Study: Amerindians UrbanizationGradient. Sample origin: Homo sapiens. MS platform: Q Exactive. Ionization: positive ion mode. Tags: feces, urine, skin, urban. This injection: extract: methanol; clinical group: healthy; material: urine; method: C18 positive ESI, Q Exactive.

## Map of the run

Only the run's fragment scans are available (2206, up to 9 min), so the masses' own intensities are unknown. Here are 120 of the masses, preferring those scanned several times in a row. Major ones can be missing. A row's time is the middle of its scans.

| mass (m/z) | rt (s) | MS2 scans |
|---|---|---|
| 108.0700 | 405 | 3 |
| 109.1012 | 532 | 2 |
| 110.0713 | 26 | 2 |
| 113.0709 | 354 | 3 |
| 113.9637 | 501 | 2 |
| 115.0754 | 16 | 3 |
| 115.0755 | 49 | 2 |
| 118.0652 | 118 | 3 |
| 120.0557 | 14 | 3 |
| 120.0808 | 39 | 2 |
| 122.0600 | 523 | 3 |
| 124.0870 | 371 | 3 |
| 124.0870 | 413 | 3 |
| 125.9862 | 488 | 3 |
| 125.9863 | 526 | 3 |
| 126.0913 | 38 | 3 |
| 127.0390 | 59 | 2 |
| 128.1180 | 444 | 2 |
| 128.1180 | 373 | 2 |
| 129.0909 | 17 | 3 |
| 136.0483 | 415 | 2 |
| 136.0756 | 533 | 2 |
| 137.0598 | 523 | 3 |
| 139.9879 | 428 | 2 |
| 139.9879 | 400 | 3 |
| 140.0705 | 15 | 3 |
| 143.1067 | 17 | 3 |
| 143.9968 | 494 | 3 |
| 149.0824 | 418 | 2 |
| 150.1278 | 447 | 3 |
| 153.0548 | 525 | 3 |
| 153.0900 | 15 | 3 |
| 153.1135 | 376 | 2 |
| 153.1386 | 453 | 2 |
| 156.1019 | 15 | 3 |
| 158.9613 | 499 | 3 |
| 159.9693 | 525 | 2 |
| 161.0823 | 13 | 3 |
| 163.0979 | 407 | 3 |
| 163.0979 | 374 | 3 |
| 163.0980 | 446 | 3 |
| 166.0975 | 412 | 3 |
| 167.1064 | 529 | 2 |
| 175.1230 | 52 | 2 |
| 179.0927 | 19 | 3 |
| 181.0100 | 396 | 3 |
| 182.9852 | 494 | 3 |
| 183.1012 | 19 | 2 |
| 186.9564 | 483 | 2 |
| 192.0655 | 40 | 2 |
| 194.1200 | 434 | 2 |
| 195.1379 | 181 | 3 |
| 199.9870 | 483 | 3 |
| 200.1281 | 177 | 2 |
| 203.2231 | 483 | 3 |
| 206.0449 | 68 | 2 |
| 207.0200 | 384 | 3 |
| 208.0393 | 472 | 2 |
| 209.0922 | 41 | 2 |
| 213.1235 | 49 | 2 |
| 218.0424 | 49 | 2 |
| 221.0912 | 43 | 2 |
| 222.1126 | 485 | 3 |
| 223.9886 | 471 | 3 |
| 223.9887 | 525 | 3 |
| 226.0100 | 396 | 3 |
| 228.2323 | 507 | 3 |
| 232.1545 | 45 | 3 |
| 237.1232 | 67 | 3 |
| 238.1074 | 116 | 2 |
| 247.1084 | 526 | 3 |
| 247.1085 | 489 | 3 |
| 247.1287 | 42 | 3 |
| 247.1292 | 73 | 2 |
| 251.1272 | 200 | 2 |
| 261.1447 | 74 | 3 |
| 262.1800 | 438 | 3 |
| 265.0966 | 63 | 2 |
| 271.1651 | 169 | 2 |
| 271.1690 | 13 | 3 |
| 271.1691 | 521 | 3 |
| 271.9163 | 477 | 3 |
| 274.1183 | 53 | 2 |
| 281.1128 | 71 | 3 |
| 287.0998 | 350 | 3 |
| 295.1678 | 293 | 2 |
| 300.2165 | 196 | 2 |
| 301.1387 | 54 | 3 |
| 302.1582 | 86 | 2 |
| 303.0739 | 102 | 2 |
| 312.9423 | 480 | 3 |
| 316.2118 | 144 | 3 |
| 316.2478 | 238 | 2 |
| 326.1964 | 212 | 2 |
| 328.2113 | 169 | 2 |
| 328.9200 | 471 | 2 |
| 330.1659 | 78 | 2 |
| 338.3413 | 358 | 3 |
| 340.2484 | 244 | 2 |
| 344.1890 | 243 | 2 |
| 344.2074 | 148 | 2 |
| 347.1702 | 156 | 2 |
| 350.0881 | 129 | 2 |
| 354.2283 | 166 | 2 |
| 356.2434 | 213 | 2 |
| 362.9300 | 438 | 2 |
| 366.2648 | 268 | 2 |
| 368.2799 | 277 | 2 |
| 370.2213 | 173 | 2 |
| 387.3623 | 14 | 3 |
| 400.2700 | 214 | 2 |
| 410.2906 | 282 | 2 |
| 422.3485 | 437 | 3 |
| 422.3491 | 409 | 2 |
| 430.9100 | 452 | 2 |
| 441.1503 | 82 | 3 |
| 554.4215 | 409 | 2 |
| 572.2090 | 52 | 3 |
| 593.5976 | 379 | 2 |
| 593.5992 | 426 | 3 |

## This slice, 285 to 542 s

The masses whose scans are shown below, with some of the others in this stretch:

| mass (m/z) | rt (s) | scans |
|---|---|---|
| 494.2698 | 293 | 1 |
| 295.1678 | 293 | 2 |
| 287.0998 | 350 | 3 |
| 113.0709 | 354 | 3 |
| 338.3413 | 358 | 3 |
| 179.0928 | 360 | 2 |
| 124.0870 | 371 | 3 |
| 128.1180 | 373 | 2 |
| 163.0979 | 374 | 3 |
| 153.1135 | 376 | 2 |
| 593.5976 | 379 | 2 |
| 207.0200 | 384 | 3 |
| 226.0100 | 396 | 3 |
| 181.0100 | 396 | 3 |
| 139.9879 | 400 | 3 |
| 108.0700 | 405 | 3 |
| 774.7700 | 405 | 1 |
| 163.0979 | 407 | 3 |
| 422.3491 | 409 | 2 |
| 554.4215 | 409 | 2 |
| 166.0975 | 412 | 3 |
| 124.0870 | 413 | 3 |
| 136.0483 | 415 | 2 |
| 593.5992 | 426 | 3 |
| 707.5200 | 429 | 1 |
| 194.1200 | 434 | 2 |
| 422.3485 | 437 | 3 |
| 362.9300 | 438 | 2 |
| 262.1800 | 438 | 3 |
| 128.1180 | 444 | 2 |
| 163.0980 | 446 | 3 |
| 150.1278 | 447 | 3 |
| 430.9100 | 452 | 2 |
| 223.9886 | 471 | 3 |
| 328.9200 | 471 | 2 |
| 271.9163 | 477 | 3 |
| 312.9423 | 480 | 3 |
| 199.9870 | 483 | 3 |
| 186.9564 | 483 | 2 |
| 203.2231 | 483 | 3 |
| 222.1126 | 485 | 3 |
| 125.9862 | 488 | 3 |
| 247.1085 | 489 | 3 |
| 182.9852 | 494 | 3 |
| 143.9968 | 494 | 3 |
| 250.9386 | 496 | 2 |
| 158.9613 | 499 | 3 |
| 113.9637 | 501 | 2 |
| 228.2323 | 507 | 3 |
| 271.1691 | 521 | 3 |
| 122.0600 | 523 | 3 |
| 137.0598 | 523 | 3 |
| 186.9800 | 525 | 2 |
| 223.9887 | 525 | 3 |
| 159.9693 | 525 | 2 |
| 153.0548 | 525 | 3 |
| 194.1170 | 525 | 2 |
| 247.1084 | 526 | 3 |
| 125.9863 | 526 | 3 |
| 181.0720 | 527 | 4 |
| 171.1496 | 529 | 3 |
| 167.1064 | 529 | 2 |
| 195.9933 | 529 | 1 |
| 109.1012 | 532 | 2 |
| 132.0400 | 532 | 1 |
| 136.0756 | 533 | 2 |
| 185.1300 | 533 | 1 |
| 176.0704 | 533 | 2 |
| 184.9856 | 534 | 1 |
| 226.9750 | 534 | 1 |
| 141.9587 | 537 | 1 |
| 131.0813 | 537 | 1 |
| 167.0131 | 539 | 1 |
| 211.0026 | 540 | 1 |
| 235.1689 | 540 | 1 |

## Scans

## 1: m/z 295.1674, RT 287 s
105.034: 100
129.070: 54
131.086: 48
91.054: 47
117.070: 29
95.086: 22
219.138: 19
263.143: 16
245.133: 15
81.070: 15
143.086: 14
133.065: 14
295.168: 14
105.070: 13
Composition C20H23O2+; not identified further. Confidence 0.90.
Peak assignments:
81.070 = C6H9+
91.054 = C7H7+
95.086 = C7H11+
105.034 = C7H5O+
105.070 = C8H9+
117.070 = C9H9+
129.070 = C10H9+
131.086 = C10H11+
133.065 = C9H9O+
143.086 = C11H11+
219.138 = C14H19O2+ loss of C6H4
245.133 = C19H17+
263.143 = C19H19O+ loss of CH4O
295.168 = C20H23O2+ precursor

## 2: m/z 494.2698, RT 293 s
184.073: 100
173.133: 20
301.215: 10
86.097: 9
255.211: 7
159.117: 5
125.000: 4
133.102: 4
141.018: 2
By mass alone: 173.133 C13H17+, 159.117 C12H15+, 86.097 C5H12N+.

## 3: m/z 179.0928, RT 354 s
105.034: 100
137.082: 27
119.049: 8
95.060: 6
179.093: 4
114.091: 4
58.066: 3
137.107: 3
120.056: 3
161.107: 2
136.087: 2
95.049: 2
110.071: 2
Best ion formula, uncertain: C8H11N4O+. Confidence 0.82.
Peak assignments:
95.060 = C5H7N2+ loss of C3H4N2O
137.082 = C6H9N4+ loss of C2H2O
179.093 = C8H11N4O+ precursor

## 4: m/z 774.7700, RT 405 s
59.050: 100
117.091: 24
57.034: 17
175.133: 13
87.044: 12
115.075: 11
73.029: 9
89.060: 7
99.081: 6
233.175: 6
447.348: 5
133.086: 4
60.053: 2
By mass alone: 99.081 C6H11O+, 89.060 C4H9O2+, 87.044 C4H7O2+, 73.029 C3H5O2+, 59.050 C3H7O+, 57.034 C3H5O+.

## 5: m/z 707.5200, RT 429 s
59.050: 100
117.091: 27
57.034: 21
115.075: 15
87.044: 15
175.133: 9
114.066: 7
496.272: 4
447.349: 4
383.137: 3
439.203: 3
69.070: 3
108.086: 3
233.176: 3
Candidate ion formulas, none certain: C40H71N2O8+ 0.48. By mass alone: 117.091 C6H13O2+, 114.066 C4H8N3O+, 87.044 C4H7O2+, 59.050 C3H7O+, 57.034 C3H5O+.

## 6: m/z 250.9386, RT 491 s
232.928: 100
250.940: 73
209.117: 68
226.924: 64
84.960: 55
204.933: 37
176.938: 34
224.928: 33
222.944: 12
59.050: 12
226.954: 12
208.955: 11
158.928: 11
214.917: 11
Likely inorganic or metal-containing ion. Confidence 0.80.

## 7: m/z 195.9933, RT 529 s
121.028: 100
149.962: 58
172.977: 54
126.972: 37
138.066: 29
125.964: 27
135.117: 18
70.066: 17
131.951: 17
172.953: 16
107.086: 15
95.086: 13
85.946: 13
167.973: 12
Likely inorganic or metal-containing ion. This scan alone may not settle the call. Confidence 0.78.

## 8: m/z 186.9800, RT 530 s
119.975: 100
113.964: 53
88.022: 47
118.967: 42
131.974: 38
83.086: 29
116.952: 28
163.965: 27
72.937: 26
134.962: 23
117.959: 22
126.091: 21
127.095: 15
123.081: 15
Likely inorganic or metal-containing ion. This scan alone may not settle the call. Confidence 0.69.

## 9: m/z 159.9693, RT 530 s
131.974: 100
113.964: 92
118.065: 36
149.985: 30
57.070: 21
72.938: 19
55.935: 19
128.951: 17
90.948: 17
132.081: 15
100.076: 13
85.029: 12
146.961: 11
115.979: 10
Likely inorganic or metal-containing ion. Confidence 0.80.

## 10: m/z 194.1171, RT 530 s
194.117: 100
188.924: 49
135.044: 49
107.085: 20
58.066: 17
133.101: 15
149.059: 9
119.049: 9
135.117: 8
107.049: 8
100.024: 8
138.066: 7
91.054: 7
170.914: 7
Ion C11H16NO2+, likely [M+H]+ of C11H15NO2; structure open. Confidence 0.77.
Peak assignments:
58.066 = C3H8N+
91.054 = C7H7+
107.049 = C7H7O+ loss of C4H9NO
107.085 = C8H11+ loss of C3H5NO2
119.049 = C8H7O+ loss of C3H9NO
133.101 = C10H13+ loss of CH3NO2
135.044 = C8H7O2+ loss of C3H9N
135.117 = C10H15+ loss of CHNO2
149.059 = C9H9O2+ loss of C2H7N
194.117 = C11H16NO2+ precursor

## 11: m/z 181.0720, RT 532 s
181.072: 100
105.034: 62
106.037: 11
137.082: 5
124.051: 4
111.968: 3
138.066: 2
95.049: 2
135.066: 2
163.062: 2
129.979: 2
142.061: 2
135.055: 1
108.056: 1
Composition C7H9N4O2+; not identified further.

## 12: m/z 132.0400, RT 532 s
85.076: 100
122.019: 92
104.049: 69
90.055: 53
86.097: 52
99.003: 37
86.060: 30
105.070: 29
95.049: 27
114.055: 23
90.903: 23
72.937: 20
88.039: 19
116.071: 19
By mass alone: 88.039 C3H6NO2+.

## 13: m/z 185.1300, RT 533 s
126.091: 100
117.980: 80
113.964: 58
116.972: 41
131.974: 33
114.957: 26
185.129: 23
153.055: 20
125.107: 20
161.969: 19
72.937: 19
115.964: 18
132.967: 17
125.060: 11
Ion C9H17N2O2+, likely [M+H]+ of C9H16N2O2; structure open. Much of the strong signal is not assigned to this ion.

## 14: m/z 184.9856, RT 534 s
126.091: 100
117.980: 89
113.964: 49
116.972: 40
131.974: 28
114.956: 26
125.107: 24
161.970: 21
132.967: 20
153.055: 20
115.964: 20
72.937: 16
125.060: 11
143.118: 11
Likely inorganic or metal-containing ion. Confidence 0.80.

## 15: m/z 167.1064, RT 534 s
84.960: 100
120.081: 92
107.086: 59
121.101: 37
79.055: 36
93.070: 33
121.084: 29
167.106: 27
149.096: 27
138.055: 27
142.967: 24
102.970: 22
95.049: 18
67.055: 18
Mass differences fit H2O to 149.096, CH2O2 to 121.101, C2H4O2 to 107.086. By mass alone: 149.096 C10H13O+, 121.101 C9H13+, 120.081 C8H10N+, 107.086 C8H11+, 95.049 C6H7O+, 93.070 C7H9+, 79.055 C6H7+, 67.055 C5H7+. Commonly read as 120.081 (phenylalanine immonium), though other structures fit.

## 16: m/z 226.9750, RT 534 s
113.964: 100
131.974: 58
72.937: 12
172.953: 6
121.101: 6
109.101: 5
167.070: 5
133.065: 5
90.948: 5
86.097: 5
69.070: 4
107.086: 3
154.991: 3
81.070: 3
Likely iron adduct ion: FeC6H7N2O4+. Confidence 0.51.

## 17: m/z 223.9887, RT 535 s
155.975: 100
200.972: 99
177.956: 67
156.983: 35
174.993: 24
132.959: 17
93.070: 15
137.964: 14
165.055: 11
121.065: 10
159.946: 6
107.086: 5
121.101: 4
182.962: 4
Likely inorganic or metal-containing ion. Confidence 0.80.

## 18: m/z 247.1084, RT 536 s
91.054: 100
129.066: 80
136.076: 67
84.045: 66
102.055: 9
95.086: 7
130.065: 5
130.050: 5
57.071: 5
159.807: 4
Composition C13H15N2O3+; not identified further. Confidence 0.92. Class: Carboxylic acids and derivatives.
Peak assignments:
57.071 = C4H9+
84.045 = C4H6NO+
91.054 = C7H7+
95.086 = C7H11+
102.055 = C4H8NO2+
129.066 = C5H9N2O2+
130.050 = C5H8NO3+
130.065 = C9H8N+
136.076 = C8H10NO+

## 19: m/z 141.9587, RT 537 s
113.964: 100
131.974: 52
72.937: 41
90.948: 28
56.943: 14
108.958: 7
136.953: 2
Likely inorganic or metal-containing ion. Confidence 0.80.

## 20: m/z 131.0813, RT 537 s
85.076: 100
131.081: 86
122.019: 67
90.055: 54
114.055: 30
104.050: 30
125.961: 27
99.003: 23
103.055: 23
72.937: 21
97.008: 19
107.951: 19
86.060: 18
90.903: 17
Composition C5H11N2O2+; not identified further.

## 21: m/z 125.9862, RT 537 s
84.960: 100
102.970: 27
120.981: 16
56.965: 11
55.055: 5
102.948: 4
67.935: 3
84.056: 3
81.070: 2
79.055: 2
Likely calcium adduct ion: CaC3H4NO2+. Confidence 0.65.

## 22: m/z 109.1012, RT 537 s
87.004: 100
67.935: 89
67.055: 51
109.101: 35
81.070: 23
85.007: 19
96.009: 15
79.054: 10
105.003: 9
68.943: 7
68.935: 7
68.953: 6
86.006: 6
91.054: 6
Composition C8H13+; not identified further. May be an in-source fragment. Much of the strong signal is not assigned to this ion.

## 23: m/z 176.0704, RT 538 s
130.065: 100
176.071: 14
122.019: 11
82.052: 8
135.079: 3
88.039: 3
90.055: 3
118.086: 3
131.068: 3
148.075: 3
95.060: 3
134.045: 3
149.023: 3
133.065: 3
Ion C10H10NO2+, likely [M+H]+ of C10H9NO2; structure open. Confidence 0.93. Class: Indoles and derivatives. This scan alone may not settle the call.
Peak assignments:
130.065 = C9H8N+ loss of CH2O2
176.071 = C10H10NO2+ precursor
Structure candidates for C10H9NO2 [M+H]+, most likely first:
Indole-3-acetic acid, O=C(O)Cc1c[nH]c2ccccc12 44%
none of these 56%

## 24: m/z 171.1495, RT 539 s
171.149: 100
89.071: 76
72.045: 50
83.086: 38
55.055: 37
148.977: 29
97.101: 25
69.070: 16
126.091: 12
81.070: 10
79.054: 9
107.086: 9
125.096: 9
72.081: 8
Ion C9H19N2O+, likely [M+H]+ of C9H18N2O; structure open. Confidence 0.86.
Peak assignments:
55.055 = C4H7+
69.070 = C5H9+
72.045 = C3H6NO+ loss of C6H13N
72.081 = C4H10N+ loss of C5H9NO
79.054 = C6H7+
81.070 = C6H9+ loss of C3H10N2O
83.086 = C6H11+ loss of C3H8N2O
89.071 = C3H9N2O+ loss of C6H10
97.101 = C7H13+ loss of C2H6N2O
107.086 = C8H11+
125.096 = C8H13O+ loss of CH6N2
126.091 = C7H12NO+ loss of C2H7N
171.149 = C9H19N2O+ precursor

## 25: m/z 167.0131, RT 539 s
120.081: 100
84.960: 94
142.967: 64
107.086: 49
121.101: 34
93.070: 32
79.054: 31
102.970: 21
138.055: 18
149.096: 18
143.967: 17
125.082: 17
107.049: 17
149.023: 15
Likely calcium adduct ion: CaC5H7N2O2+. This scan alone may not settle the call. Confidence 0.84.

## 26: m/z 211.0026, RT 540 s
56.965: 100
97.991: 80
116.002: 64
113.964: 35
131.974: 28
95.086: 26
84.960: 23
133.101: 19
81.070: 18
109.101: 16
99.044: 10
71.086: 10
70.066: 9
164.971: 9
Unknown.

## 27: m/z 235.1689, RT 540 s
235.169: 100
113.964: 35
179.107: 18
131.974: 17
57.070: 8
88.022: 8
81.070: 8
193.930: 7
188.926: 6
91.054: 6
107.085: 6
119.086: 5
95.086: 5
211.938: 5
Composition C15H23O2+; not identified further. This scan alone may not settle the call.

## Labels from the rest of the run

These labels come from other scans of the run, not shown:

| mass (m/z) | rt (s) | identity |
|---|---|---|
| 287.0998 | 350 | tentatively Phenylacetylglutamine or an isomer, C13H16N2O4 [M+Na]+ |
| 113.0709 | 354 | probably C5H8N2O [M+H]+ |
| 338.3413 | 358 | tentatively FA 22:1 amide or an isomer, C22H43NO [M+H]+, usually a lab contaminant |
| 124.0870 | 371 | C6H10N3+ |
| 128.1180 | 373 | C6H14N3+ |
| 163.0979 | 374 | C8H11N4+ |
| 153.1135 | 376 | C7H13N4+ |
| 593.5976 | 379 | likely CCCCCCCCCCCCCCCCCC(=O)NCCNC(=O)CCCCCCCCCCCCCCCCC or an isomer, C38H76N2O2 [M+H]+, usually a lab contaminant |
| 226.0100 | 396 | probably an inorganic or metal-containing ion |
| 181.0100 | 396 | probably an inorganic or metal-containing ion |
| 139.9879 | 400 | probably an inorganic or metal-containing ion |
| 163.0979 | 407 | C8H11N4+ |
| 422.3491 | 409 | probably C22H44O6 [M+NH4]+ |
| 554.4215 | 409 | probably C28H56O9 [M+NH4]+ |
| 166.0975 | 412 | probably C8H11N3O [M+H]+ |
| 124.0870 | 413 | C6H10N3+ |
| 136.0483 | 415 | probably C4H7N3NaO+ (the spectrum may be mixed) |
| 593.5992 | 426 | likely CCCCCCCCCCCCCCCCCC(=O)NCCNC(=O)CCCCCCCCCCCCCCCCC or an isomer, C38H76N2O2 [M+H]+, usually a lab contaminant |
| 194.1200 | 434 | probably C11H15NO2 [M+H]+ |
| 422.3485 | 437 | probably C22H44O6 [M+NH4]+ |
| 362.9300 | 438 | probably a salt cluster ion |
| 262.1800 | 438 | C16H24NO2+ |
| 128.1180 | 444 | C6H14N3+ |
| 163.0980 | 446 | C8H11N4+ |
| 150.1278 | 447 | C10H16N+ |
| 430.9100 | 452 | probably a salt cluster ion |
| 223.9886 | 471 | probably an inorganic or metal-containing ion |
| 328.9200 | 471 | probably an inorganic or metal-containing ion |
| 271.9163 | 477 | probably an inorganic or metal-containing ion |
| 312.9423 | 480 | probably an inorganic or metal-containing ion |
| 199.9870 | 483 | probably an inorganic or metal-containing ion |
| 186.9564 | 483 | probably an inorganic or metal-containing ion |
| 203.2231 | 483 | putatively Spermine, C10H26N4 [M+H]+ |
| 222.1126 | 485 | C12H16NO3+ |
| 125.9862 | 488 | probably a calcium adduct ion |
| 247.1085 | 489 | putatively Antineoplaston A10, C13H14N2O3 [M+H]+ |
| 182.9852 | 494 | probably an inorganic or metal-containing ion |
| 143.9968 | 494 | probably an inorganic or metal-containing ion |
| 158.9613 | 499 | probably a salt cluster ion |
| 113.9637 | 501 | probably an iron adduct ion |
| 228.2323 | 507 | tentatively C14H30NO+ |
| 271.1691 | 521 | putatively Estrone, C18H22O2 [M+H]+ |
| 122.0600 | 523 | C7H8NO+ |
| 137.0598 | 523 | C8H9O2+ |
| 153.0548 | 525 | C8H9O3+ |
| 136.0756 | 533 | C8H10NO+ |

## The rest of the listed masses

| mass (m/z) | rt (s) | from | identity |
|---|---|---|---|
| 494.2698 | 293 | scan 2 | unassigned |
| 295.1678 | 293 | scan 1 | C20H23O2+ |
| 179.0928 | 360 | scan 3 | tentatively C8H11N4O+ |
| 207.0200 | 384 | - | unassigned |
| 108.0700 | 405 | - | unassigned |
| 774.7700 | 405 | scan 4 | unassigned |
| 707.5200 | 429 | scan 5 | unassigned |
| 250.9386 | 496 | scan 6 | probably an inorganic or metal-containing ion |
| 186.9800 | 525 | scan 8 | probably an inorganic or metal-containing ion |
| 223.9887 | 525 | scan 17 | probably an inorganic or metal-containing ion |
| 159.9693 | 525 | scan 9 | probably an inorganic or metal-containing ion |
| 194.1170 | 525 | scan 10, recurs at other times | probably C11H15NO2 [M+H]+ (perhaps background, or a peak's tail) |
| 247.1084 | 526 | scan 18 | C13H15N2O3+ |
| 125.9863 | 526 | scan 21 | probably a calcium adduct ion |
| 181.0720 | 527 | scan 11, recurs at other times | probably C7H9N4O2+ (perhaps background, or a peak's tail) |
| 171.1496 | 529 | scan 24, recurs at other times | probably C9H18N2O [M+H]+ (perhaps background, or a peak's tail) |
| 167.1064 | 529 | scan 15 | unassigned |
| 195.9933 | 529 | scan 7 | probably an inorganic or metal-containing ion |
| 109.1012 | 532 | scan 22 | probably C8H13+ (the spectrum may be mixed) |
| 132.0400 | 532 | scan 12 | unassigned |
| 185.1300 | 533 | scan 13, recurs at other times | probably C9H16N2O2 [M+H]+ (the spectrum may be mixed) (perhaps background, or a peak's tail) |
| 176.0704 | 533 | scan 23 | probably C10H9NO2 [M+H]+ |
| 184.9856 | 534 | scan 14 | probably an inorganic or metal-containing ion |
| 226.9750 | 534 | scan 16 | probably an iron adduct ion |
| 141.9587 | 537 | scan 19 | probably an inorganic or metal-containing ion |
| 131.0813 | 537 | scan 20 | probably C5H11N2O2+ |
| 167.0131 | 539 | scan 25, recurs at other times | probably a calcium adduct ion (perhaps background, or a peak's tail) |
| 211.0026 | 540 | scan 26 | unassigned |
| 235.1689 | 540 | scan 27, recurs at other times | probably C15H23O2+ (perhaps background, or a peak's tail) |